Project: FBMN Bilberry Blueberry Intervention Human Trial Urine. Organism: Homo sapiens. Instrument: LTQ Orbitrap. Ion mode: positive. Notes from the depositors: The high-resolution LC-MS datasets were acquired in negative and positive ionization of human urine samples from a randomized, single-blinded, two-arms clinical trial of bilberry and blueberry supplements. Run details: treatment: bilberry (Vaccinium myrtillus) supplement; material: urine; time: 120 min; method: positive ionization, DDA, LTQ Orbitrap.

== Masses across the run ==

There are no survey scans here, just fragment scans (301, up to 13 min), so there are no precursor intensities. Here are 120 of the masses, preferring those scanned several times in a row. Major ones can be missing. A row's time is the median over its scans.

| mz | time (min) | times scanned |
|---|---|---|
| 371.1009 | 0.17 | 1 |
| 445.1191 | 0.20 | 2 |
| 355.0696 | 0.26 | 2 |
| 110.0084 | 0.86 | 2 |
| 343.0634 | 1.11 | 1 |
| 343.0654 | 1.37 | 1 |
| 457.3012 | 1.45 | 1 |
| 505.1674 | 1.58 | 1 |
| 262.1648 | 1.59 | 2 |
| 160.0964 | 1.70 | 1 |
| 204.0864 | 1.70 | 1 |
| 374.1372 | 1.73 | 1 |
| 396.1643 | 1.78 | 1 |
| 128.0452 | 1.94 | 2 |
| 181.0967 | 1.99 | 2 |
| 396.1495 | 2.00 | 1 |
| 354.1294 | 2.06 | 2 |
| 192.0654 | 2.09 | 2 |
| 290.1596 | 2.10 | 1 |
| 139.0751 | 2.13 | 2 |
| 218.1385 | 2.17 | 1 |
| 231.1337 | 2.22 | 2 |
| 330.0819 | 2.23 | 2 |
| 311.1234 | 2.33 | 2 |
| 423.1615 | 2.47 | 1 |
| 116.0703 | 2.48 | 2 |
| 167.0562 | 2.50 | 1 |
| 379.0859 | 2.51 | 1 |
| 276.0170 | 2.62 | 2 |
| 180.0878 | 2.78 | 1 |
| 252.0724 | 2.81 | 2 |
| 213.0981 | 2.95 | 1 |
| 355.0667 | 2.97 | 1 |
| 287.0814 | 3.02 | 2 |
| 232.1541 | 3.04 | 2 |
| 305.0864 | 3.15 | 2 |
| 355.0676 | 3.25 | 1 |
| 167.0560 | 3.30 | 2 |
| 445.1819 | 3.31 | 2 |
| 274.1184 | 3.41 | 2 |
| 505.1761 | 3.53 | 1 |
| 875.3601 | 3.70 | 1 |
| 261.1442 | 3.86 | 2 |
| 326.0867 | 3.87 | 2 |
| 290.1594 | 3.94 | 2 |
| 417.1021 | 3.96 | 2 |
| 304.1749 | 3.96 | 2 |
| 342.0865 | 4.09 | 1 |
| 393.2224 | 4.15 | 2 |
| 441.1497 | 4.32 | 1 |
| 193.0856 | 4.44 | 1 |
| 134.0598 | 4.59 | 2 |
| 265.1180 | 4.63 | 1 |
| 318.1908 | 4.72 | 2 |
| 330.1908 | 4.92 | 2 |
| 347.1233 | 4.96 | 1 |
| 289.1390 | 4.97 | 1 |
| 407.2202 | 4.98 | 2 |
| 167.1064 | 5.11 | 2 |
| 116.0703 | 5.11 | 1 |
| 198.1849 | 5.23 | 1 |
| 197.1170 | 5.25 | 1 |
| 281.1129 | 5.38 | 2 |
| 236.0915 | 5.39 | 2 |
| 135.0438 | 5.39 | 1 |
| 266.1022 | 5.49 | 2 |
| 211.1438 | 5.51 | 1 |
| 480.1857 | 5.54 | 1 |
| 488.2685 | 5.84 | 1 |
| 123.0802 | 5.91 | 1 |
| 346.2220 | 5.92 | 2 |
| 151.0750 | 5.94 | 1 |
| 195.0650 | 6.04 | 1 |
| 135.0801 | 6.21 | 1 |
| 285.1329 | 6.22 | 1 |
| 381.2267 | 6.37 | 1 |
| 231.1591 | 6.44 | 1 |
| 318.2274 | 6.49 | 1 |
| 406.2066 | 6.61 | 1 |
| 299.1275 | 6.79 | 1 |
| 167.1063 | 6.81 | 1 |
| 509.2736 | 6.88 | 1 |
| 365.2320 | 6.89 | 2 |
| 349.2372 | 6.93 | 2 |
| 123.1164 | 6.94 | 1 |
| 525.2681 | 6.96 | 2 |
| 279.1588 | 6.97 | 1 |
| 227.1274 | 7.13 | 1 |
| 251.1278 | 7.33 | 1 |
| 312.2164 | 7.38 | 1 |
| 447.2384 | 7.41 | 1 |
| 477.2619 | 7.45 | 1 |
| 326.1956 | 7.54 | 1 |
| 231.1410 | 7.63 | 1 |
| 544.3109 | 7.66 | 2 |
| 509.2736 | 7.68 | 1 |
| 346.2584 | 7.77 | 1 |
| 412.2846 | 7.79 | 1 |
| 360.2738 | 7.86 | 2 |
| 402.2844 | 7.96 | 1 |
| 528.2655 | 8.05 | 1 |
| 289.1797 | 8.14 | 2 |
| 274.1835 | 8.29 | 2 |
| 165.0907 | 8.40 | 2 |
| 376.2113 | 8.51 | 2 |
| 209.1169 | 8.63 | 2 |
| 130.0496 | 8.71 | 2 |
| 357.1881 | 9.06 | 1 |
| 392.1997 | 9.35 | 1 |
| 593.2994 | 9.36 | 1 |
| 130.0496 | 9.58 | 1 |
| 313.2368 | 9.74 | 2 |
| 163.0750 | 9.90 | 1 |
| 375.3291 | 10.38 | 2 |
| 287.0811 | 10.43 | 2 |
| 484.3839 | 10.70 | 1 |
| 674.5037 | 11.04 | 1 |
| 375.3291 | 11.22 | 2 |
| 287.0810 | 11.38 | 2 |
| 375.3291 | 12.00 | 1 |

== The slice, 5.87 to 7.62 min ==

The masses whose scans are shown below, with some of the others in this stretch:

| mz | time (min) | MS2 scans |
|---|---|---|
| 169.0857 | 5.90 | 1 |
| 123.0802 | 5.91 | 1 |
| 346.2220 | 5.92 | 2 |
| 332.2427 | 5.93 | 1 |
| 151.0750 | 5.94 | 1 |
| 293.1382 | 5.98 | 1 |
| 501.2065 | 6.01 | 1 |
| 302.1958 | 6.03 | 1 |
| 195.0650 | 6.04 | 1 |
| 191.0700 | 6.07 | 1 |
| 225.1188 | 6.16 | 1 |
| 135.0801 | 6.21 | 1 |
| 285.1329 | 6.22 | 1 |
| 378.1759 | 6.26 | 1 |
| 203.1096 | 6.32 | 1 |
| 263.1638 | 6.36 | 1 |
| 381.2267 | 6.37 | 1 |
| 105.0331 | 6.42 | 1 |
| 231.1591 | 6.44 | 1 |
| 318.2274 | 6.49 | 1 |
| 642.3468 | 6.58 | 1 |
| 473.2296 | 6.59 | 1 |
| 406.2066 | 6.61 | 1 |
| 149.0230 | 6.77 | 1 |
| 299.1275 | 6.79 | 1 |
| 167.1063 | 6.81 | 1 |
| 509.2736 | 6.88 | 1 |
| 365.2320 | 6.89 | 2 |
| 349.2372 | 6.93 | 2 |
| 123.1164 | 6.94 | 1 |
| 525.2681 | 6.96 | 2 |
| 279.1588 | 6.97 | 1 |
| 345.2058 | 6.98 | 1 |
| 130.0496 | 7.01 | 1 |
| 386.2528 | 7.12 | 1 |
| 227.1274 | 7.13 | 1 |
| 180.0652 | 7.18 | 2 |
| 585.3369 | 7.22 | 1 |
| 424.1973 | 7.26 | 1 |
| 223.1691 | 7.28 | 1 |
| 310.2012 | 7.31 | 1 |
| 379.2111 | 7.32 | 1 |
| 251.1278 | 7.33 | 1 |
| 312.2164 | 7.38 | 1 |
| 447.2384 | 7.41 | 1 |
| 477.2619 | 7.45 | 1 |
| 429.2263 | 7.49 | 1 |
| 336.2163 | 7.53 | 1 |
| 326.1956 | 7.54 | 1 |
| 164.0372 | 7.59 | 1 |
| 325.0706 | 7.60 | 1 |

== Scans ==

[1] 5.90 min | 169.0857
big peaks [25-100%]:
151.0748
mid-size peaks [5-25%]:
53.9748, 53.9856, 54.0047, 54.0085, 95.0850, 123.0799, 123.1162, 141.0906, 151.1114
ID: C9H13O3+; most likely C9H12O3 as [M+H]+. No structure assigned. (p = 0.84).
Peak formulas, by exact mass: m/z 151.0748 C9H11O2+ (loss of H2O); m/z 141.0906 C8H13O2+ (loss of CO); m/z 123.0799 C8H11O+ (loss of CH2O2); m/z 95.0850 C7H11+ (loss of C2H2O3)

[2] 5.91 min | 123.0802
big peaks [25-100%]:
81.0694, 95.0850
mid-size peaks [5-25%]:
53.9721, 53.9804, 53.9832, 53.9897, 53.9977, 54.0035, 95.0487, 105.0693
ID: Composition C8H11O+; not identified further. (p = 0.99).
Peak formulas, by exact mass: m/z 105.0693 C8H9+ (loss of H2O); m/z 95.0850 C7H11+ (loss of CO); m/z 95.0487 C6H7O+ (loss of C2H4); m/z 81.0694 C6H9+ (loss of C2H2O)

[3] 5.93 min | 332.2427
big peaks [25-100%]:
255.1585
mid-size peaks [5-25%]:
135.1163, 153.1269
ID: Composition C17H34NO5+; not identified further. (p = 0.99).
Peak formulas, by exact mass: m/z 255.1585 C14H23O4+; m/z 153.1269 C10H17O+ (loss of C7H17NO4); m/z 135.1163 C10H15+

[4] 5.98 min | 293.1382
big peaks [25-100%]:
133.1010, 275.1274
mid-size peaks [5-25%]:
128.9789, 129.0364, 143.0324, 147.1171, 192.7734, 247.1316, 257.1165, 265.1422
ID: Composition C16H21O5+; not identified further. (p = 0.99).
Peak formulas, by exact mass: m/z 275.1274 C16H19O4+ (loss of H2O); m/z 265.1422 C15H21O4+ (loss of CO); m/z 257.1165 C16H17O3+ (loss of 2 H2O); m/z 247.1316 C15H19O3+ (loss of CH2O2); m/z 147.1171 C11H15+ (loss of C5H6O5); m/z 133.1010 C10H13+ (loss of C6H8O5)

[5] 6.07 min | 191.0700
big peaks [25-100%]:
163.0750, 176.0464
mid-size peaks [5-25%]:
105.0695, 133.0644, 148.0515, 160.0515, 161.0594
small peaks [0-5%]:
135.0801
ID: Neutral formula C11H12O4 ([M+H-H2O]+); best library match 3,4-Dimethoxycinnamic acid, SMILES COc1ccc(C=CC(=O)O)cc1OC. Class: Cinnamic acids and derivatives.
Peak formulas, by exact mass: m/z 176.0464 C10H8O3+•; m/z 163.0750 C10H11O2+ (loss of CO); m/z 161.0594 C10H9O2+ (loss of CH2O); m/z 160.0515 C10H8O2+•; m/z 148.0515 C9H8O2+•; m/z 135.0801 C9H11O+ (loss of C2O2); m/z 133.0644 C9H9O+ (loss of C2H2O2); m/z 105.0695 C8H9+ (loss of C3H2O3)

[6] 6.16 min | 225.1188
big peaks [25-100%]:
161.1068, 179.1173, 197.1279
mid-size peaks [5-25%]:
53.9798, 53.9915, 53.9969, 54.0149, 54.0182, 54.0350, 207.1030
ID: No confident match or formula.

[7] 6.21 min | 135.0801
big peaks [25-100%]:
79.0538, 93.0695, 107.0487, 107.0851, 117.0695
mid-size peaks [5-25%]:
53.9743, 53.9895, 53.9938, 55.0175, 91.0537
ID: Composition C9H11O+; not identified further. (p = 1.00).
Peak formulas, by exact mass: m/z 117.0695 C9H9+ (loss of H2O); m/z 107.0851 C8H11+ (loss of CO); m/z 107.0487 C7H7O+ (loss of C2H4); m/z 93.0695 C7H9+ (loss of C2H2O); m/z 91.0537 C7H7+ (loss of C2H4O); m/z 79.0538 C6H7+ (loss of C3H4O); m/z 55.0175 C3H3O+ (loss of C6H8)

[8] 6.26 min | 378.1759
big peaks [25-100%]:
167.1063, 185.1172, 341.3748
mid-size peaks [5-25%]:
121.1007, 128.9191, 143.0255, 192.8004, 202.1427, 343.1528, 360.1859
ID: C16H28NO9+; most likely C16H24O9 as [M+NH4]+. No structure assigned. (p = 0.76).
Peak formulas, by exact mass: m/z 202.1427 C10H20NO3+ (loss of C6H8O6); m/z 185.1172 C10H17O3+ (loss of C6H11NO6); m/z 167.1063 C10H15O2+; m/z 121.1007 C9H13+

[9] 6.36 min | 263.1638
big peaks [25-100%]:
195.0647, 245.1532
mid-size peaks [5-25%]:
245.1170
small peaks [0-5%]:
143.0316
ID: Composition C16H23O3+; not identified further. (p = 0.99).
Peak formulas, by exact mass: m/z 245.1532 C16H21O2+ (loss of H2O)

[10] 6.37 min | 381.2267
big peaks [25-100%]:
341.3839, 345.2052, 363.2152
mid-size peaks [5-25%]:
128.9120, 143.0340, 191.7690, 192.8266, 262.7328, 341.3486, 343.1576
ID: Tentative composition C21H33O6+. (p = 0.89).
Peak formulas, by exact mass: m/z 363.2152 C21H31O5+ (loss of H2O); m/z 345.2052 C21H29O4+ (loss of 2 H2O)

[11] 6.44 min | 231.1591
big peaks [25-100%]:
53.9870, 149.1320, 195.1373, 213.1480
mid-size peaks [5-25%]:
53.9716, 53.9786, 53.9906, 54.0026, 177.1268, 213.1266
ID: C12H23O4+; most likely C12H22O4 as [M+H]+. No structure assigned. (p = 0.84).
Peak formulas, by exact mass: m/z 213.1480 C12H21O3+ (loss of H2O); m/z 195.1373 C12H19O2+ (loss of 2 H2O); m/z 177.1268 C12H17O+ (loss of 3 H2O); m/z 149.1320 C11H17+
Chance of each structure for C12H22O4 [M+H]+: 24% Dodecanedioic acid, O=C(O)CCCCCCCCCCC(=O)O; 9% 5-(hydroxymethyl)-3-(1-hydroxy-5-methylhexyl)oxolan-2-one, CC(C)CCCC(O)C1CC(CO)OC1=O; 6% Virginiamycin butanolide D, CCCCCCC(O)C1C(=O)OCC1CO; 61% none of these

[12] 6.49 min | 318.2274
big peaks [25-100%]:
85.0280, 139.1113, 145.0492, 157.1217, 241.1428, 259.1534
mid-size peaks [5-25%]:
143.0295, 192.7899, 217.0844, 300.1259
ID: Lipid: CAR 9:0;O (C16H31NO5, [M+H]+).
Peak formulas, by exact mass: m/z 259.1534 C13H23O5+ (loss of C3H9N); m/z 241.1428 C13H21O4+; m/z 157.1217 C9H17O2+ (loss of C7H15NO3); m/z 145.0492 C6H9O4+ (loss of C10H23NO); m/z 139.1113 C9H15O+ (loss of C7H17NO4); m/z 85.0280 C4H5O2+

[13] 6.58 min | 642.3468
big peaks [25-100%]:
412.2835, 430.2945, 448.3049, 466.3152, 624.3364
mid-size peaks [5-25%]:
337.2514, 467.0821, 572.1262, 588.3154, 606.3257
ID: C32H52NO12+; most likely C32H51NO12 as [M+H]+. No structure assigned. (p = 0.85). Class: Steroids and steroid derivatives.
Peak formulas, by exact mass: m/z 624.3364 C32H50NO11+ (loss of H2O); m/z 606.3257 C32H48NO10+ (loss of 2 H2O); m/z 588.3154 C32H46NO9+ (loss of 3 H2O); m/z 466.3152 C26H44NO6+ (loss of C6H8O6); m/z 448.3049 C26H42NO5+ (loss of C6H10O7); m/z 430.2945 C26H40NO4+; m/z 412.2835 C26H38NO3+; m/z 337.2514 C24H33O+

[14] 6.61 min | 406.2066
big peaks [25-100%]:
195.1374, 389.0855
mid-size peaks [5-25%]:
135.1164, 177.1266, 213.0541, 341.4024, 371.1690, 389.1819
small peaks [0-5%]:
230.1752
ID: Tentative composition C18H32NO9+. Some main peaks are unassigned, so the spectrum may be mixed.

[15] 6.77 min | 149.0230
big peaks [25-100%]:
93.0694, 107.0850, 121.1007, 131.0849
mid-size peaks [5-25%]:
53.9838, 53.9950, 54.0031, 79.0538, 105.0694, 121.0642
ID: Tentative composition C8H5O3+. This scan alone may not settle the call. Some main peaks are unassigned, so the spectrum may be mixed.

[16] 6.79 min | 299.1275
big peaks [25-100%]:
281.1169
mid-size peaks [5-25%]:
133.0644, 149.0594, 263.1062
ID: Tentatively Enterolactone, O=C1OCC(Cc2cccc(O)c2)C1Cc1cccc(O)c1 (C18H18O4, [M+H]+). (p = 0.60).
Peak formulas, by exact mass: m/z 281.1169 C18H17O3+ (loss of H2O); m/z 263.1062 C18H15O2+ (loss of 2 H2O); m/z 149.0594 C9H9O2+ (loss of C9H10O2); m/z 133.0644 C9H9O+ (loss of C9H10O3)
Chance of each structure for C18H18O4 [M+H]+: 60% Enterolactone, O=C1OCC(Cc2cccc(O)c2)C1Cc1cccc(O)c1; 4% 2-[4-(2-carboxyphenyl)butyl]benzoic acid, O=C(O)c1ccccc1CCCCc1ccccc1C(=O)O; 36% none of these

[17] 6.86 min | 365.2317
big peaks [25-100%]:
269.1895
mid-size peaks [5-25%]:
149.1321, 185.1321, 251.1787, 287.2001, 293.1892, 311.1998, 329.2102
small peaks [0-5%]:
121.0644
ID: Tentative composition C21H33O5+. This scan alone may not settle the call. (p = 0.87).
Peak formulas, by exact mass: m/z 329.2102 C21H29O3+ (loss of 2 H2O); m/z 311.1998 C21H27O2+ (loss of 3 H2O); m/z 293.1892 C21H25O+; m/z 287.2001 C19H27O2+ (loss of C2H6O3); m/z 269.1895 C19H25O+; m/z 251.1787 C19H23+; m/z 185.1321 C14H17+ (loss of C7H16O5); m/z 149.1321 C11H17+; m/z 121.0644 C8H9O+

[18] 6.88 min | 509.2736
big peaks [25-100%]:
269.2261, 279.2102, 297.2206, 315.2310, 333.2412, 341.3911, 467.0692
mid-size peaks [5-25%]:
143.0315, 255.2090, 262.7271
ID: Composition C27H41O9+; not identified further. (p = 0.91).
Peak formulas, by exact mass: m/z 333.2412 C21H33O3+ (loss of C6H8O6); m/z 315.2310 C21H31O2+ (loss of C6H10O7); m/z 297.2206 C21H29O+; m/z 279.2102 C21H27+; m/z 269.2261 C20H29+

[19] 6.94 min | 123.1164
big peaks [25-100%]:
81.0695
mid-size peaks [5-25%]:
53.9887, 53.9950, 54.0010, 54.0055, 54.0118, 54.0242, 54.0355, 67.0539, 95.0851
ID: Tentative composition C9H15+. (p = 0.84).
Peak formulas, by exact mass: m/z 95.0851 C7H11+ (loss of C2H4); m/z 81.0695 C6H9+ (loss of C3H6); m/z 67.0539 C5H7+ (loss of C4H8)

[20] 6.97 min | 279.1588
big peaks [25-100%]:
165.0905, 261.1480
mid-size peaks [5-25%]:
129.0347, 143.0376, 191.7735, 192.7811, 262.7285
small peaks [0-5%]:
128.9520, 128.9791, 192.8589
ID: Tentatively alpha-Cehc, Cc1c(C)c2c(c(C)c1O)CCC(C)(CCC(=O)O)O2 (C16H22O4, [M+H]+). (p = 0.63). Class: Benzopyrans.
Peak formulas, by exact mass: m/z 261.1480 C16H21O3+ (loss of H2O); m/z 165.0905 C10H13O2+ (loss of C6H10O2)
Chance of each structure for C16H22O4 [M+H]+: 63% alpha-Cehc, Cc1c(C)c2c(c(C)c1O)CCC(C)(CCC(=O)O)O2; 6% alpha-tocopheronolactone, Cc1c(C)c(O)c(CCC2(C)CCC(=O)O2)c(C)c1O; 4% CC(=O)OCC1(C)CCc2c(C)c(O)c(C)c(C)c2O1; 27% none of these

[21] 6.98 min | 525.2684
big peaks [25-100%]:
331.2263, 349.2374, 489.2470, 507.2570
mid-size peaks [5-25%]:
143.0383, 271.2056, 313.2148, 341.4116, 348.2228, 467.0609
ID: Tentative composition C27H41O10+. This scan alone may not settle the call. (p = 0.88).
Peak formulas, by exact mass: m/z 507.2570 C27H39O9+ (loss of H2O); m/z 489.2470 C27H37O8+ (loss of 2 H2O); m/z 349.2374 C21H33O4+ (loss of C6H8O6); m/z 331.2263 C21H31O3+ (loss of C6H10O7); m/z 313.2148 C21H29O2+; m/z 271.2056 C19H27O+
Chance of each structure: 11% CC12CC(=O)C3C(CCC4CC(O)CCC43C)C1CCC2C(=O)COC1OC(C(=O)O)C(O)C(O)C1O as [M+H]+; 6% Cortolone-3-glucuronide, CC12CC(OC3OC(C(=O)O)C(O)C(O)C3O)CCC1CCC1C2C(=O)CC2(C)C1CCC2(O)C(O)CO as [M+H-H2O]+; 83% none of these

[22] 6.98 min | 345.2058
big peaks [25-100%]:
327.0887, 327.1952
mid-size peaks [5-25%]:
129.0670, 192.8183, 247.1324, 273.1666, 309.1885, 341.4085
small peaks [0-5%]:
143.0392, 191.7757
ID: C21H29O4+; most likely C21H28O4 as [M+H]+. No structure assigned. Some main peaks are unassigned, so the spectrum may be mixed.

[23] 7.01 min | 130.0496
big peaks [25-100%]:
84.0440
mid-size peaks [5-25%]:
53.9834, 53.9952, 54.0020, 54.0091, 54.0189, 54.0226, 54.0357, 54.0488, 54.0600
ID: Composition C5H8NO3+; not identified further.

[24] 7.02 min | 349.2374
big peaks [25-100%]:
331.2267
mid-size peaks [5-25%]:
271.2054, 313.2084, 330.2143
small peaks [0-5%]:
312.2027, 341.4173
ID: Tentatively Alfadolone, CC12CC(=O)C3C(CCC4CC(O)CCC43C)C1CCC2C(=O)CO (C21H32O4, [M+H]+). (p = 0.56).
Peak formulas, by exact mass: m/z 331.2267 C21H31O3+ (loss of H2O); m/z 271.2054 C19H27O+ (loss of C2H6O3)
Chance of each structure for C21H32O4 [M+H]+: 56% Alfadolone, CC12CC(=O)C3C(CCC4CC(O)CCC43C)C1CCC2C(=O)CO; 33% CC(=O)C1(O)CCC2C3CCC4CC(O)CCC4(C)C3C(=O)CC21C; 11% none of these

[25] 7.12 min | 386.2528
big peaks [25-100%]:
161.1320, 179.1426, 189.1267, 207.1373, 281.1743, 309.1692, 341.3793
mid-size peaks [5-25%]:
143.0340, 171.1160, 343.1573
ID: Composition C20H36NO6+; not identified further. (p = 0.99).
Peak formulas, by exact mass: m/z 309.1692 C17H25O5+; m/z 281.1743 C16H25O4+ (loss of C4H11NO2); m/z 207.1373 C13H19O2+ (loss of C7H17NO4); m/z 189.1267 C13H17O+; m/z 179.1426 C12H19O+; m/z 171.1160 C13H15+; m/z 161.1320 C12H17+

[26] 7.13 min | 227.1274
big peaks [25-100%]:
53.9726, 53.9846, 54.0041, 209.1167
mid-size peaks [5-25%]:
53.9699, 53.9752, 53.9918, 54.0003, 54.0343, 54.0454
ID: Composition C12H19O4+; not identified further. Some main peaks are unassigned, so the spectrum may be mixed.

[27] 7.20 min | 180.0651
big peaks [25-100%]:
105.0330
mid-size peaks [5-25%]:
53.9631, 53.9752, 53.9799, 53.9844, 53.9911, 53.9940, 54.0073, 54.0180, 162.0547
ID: [M+H]+ of C9H9NO3; a weak lead is Hippuric acid, O=C(O)CNC(=O)c1ccccc1 or something close to it. (p = 0.62).
Peak formulas, by exact mass: m/z 162.0547 C9H8NO2+ (loss of H2O); m/z 105.0330 C7H5O+ (loss of C2H5NO2)

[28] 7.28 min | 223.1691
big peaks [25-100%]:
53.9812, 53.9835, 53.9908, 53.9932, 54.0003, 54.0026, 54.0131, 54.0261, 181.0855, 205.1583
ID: C14H23O2+; most likely C14H22O2 as [M+H]+. No structure assigned. Some main peaks are unassigned, so the spectrum may be mixed.

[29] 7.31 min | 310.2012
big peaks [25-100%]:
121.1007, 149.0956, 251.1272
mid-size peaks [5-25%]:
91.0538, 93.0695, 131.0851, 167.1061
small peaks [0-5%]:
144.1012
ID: Tentative composition C17H28NO4+. (p = 0.75). Class: Fatty Acyls.
Peak formulas, by exact mass: m/z 251.1272 C14H19O4+ (loss of C3H9N); m/z 167.1061 C10H15O2+ (loss of C7H13NO2); m/z 149.0956 C10H13O+ (loss of C7H15NO3); m/z 144.1012 C7H14NO2+ (loss of C10H14O2); m/z 131.0851 C10H11+ (loss of C7H17NO4); m/z 121.1007 C9H13+ (loss of C8H15NO4); m/z 93.0695 C7H9+; m/z 91.0538 C7H7+

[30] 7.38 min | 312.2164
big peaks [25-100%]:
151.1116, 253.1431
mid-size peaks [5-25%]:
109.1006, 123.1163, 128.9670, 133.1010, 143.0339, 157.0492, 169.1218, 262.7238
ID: Composition C17H30NO4+; not identified further. (p = 0.98). Class: Fatty Acyls.
Peak formulas, by exact mass: m/z 253.1431 C14H21O4+ (loss of C3H9N); m/z 169.1218 C10H17O2+ (loss of C7H13NO2); m/z 157.0492 C7H9O4+ (loss of C10H21N); m/z 151.1116 C10H15O+ (loss of C7H15NO3); m/z 133.1010 C10H13+ (loss of C7H17NO4); m/z 123.1163 C9H15+ (loss of C8H15NO4); m/z 109.1006 C8H13+

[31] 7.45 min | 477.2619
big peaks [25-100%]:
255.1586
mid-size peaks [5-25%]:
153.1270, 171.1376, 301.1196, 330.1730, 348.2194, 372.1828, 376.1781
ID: Precursor loses C5H7NO3 to 348.2194.

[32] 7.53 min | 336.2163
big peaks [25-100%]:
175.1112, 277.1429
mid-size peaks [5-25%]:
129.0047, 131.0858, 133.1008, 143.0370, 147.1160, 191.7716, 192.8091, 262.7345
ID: Composition C19H30NO4+; not identified further. (p = 1.00).
Peak formulas, by exact mass: m/z 277.1429 C16H21O4+ (loss of C3H9N); m/z 175.1112 C12H15O+ (loss of C7H15NO3); m/z 147.1160 C11H15+ (loss of C8H15NO4); m/z 133.1008 C10H13+; m/z 131.0858 C10H11+

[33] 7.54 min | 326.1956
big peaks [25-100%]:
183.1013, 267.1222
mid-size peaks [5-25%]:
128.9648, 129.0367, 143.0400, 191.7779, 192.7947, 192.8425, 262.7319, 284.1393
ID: Tentative composition C17H28NO5+. (p = 0.81). Class: Fatty Acyls.
Peak formulas, by exact mass: m/z 267.1222 C14H19O5+ (loss of C3H9N); m/z 183.1013 C10H15O3+ (loss of C7H13NO2)

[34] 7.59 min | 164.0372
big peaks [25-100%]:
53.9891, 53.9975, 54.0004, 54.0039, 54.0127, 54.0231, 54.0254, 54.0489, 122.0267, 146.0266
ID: C5H10NO3S+; most likely C5H9NO3S as [M+H]+. No structure assigned. Some main peaks are unassigned, so the spectrum may be mixed.

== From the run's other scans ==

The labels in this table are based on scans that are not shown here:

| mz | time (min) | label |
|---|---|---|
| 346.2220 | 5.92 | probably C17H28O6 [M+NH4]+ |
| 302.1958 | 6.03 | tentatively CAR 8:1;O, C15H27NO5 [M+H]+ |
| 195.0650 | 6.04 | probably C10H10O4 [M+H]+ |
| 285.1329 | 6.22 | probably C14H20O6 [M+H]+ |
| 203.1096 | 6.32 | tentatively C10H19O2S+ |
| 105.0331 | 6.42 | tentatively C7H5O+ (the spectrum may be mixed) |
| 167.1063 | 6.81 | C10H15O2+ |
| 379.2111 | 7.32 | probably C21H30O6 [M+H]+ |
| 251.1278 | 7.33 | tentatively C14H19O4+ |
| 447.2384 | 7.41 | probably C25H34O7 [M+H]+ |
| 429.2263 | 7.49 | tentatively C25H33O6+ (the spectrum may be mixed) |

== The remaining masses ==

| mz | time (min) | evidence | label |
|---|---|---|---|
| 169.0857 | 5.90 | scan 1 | probably C9H12O3 [M+H]+ |
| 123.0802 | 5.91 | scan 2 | C8H11O+ |
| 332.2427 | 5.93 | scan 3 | C17H34NO5+ |
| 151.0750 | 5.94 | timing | probably [M+H-H2O]+ of the molecule that gives 169.0857 (C9H12O3) |
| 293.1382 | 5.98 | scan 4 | C16H21O5+ |
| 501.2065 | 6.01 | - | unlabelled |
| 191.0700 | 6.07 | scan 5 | putatively 3,4-Dimethoxycinnamic acid, C11H12O4 [M+H-H2O]+ |
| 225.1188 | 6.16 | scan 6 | unlabelled |
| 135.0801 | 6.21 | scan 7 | C9H11O+ |
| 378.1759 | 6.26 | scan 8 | probably C16H24O9 [M+NH4]+ |
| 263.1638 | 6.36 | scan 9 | C16H23O3+ |
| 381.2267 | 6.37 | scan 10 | tentatively C21H33O6+ |
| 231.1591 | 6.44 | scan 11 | probably C12H22O4 [M+H]+ |
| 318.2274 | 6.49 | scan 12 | CAR 9:0;O, C16H31NO5 [M+H]+ |
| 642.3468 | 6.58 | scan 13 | probably C32H51NO12 [M+H]+ |
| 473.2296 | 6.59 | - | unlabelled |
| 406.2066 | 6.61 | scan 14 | tentatively C18H32NO9+ (the spectrum may be mixed) |
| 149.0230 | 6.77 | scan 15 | tentatively C8H5O3+ (the spectrum may be mixed) |
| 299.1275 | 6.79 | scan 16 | tentatively Enterolactone, C18H18O4 [M+H]+ |
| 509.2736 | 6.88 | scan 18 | C27H41O9+ |
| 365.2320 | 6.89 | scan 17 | tentatively C21H33O5+ |
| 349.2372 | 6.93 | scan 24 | tentatively Alfadolone, C21H32O4 [M+H]+ |
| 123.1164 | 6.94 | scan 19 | tentatively C9H15+ |
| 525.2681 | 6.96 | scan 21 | tentatively C27H41O10+ |
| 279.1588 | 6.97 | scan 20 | tentatively alpha-Cehc, C16H22O4 [M+H]+ |
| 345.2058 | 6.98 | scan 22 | probably C21H28O4 [M+H]+ (the spectrum may be mixed) |
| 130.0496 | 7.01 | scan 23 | probably C5H8NO3+ |
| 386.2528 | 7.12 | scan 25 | C20H36NO6+ |
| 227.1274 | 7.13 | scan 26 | probably C12H19O4+ (the spectrum may be mixed) |
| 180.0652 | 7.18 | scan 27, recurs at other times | tentatively Hippuric acid or an isomer, C9H9NO3 [M+H]+ (perhaps background, or a peak's tail) |
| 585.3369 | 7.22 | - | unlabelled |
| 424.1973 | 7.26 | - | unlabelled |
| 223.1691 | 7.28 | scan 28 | probably C14H22O2 [M+H]+ (the spectrum may be mixed) |
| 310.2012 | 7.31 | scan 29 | tentatively C17H28NO4+ |
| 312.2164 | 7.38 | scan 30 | C17H30NO4+ |
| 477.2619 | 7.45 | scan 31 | unlabelled |
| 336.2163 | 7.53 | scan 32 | C19H30NO4+ |
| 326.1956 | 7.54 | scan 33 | tentatively C17H28NO5+ |
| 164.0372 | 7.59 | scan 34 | probably C5H9NO3S [M+H]+ (the spectrum may be mixed) |
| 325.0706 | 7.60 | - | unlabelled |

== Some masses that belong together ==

- At 5.90 min, 2 masses probably come from one molecule, C9H12O3: 169.0857 [M+H]+ and 151.0750 [M+H-H2O]+.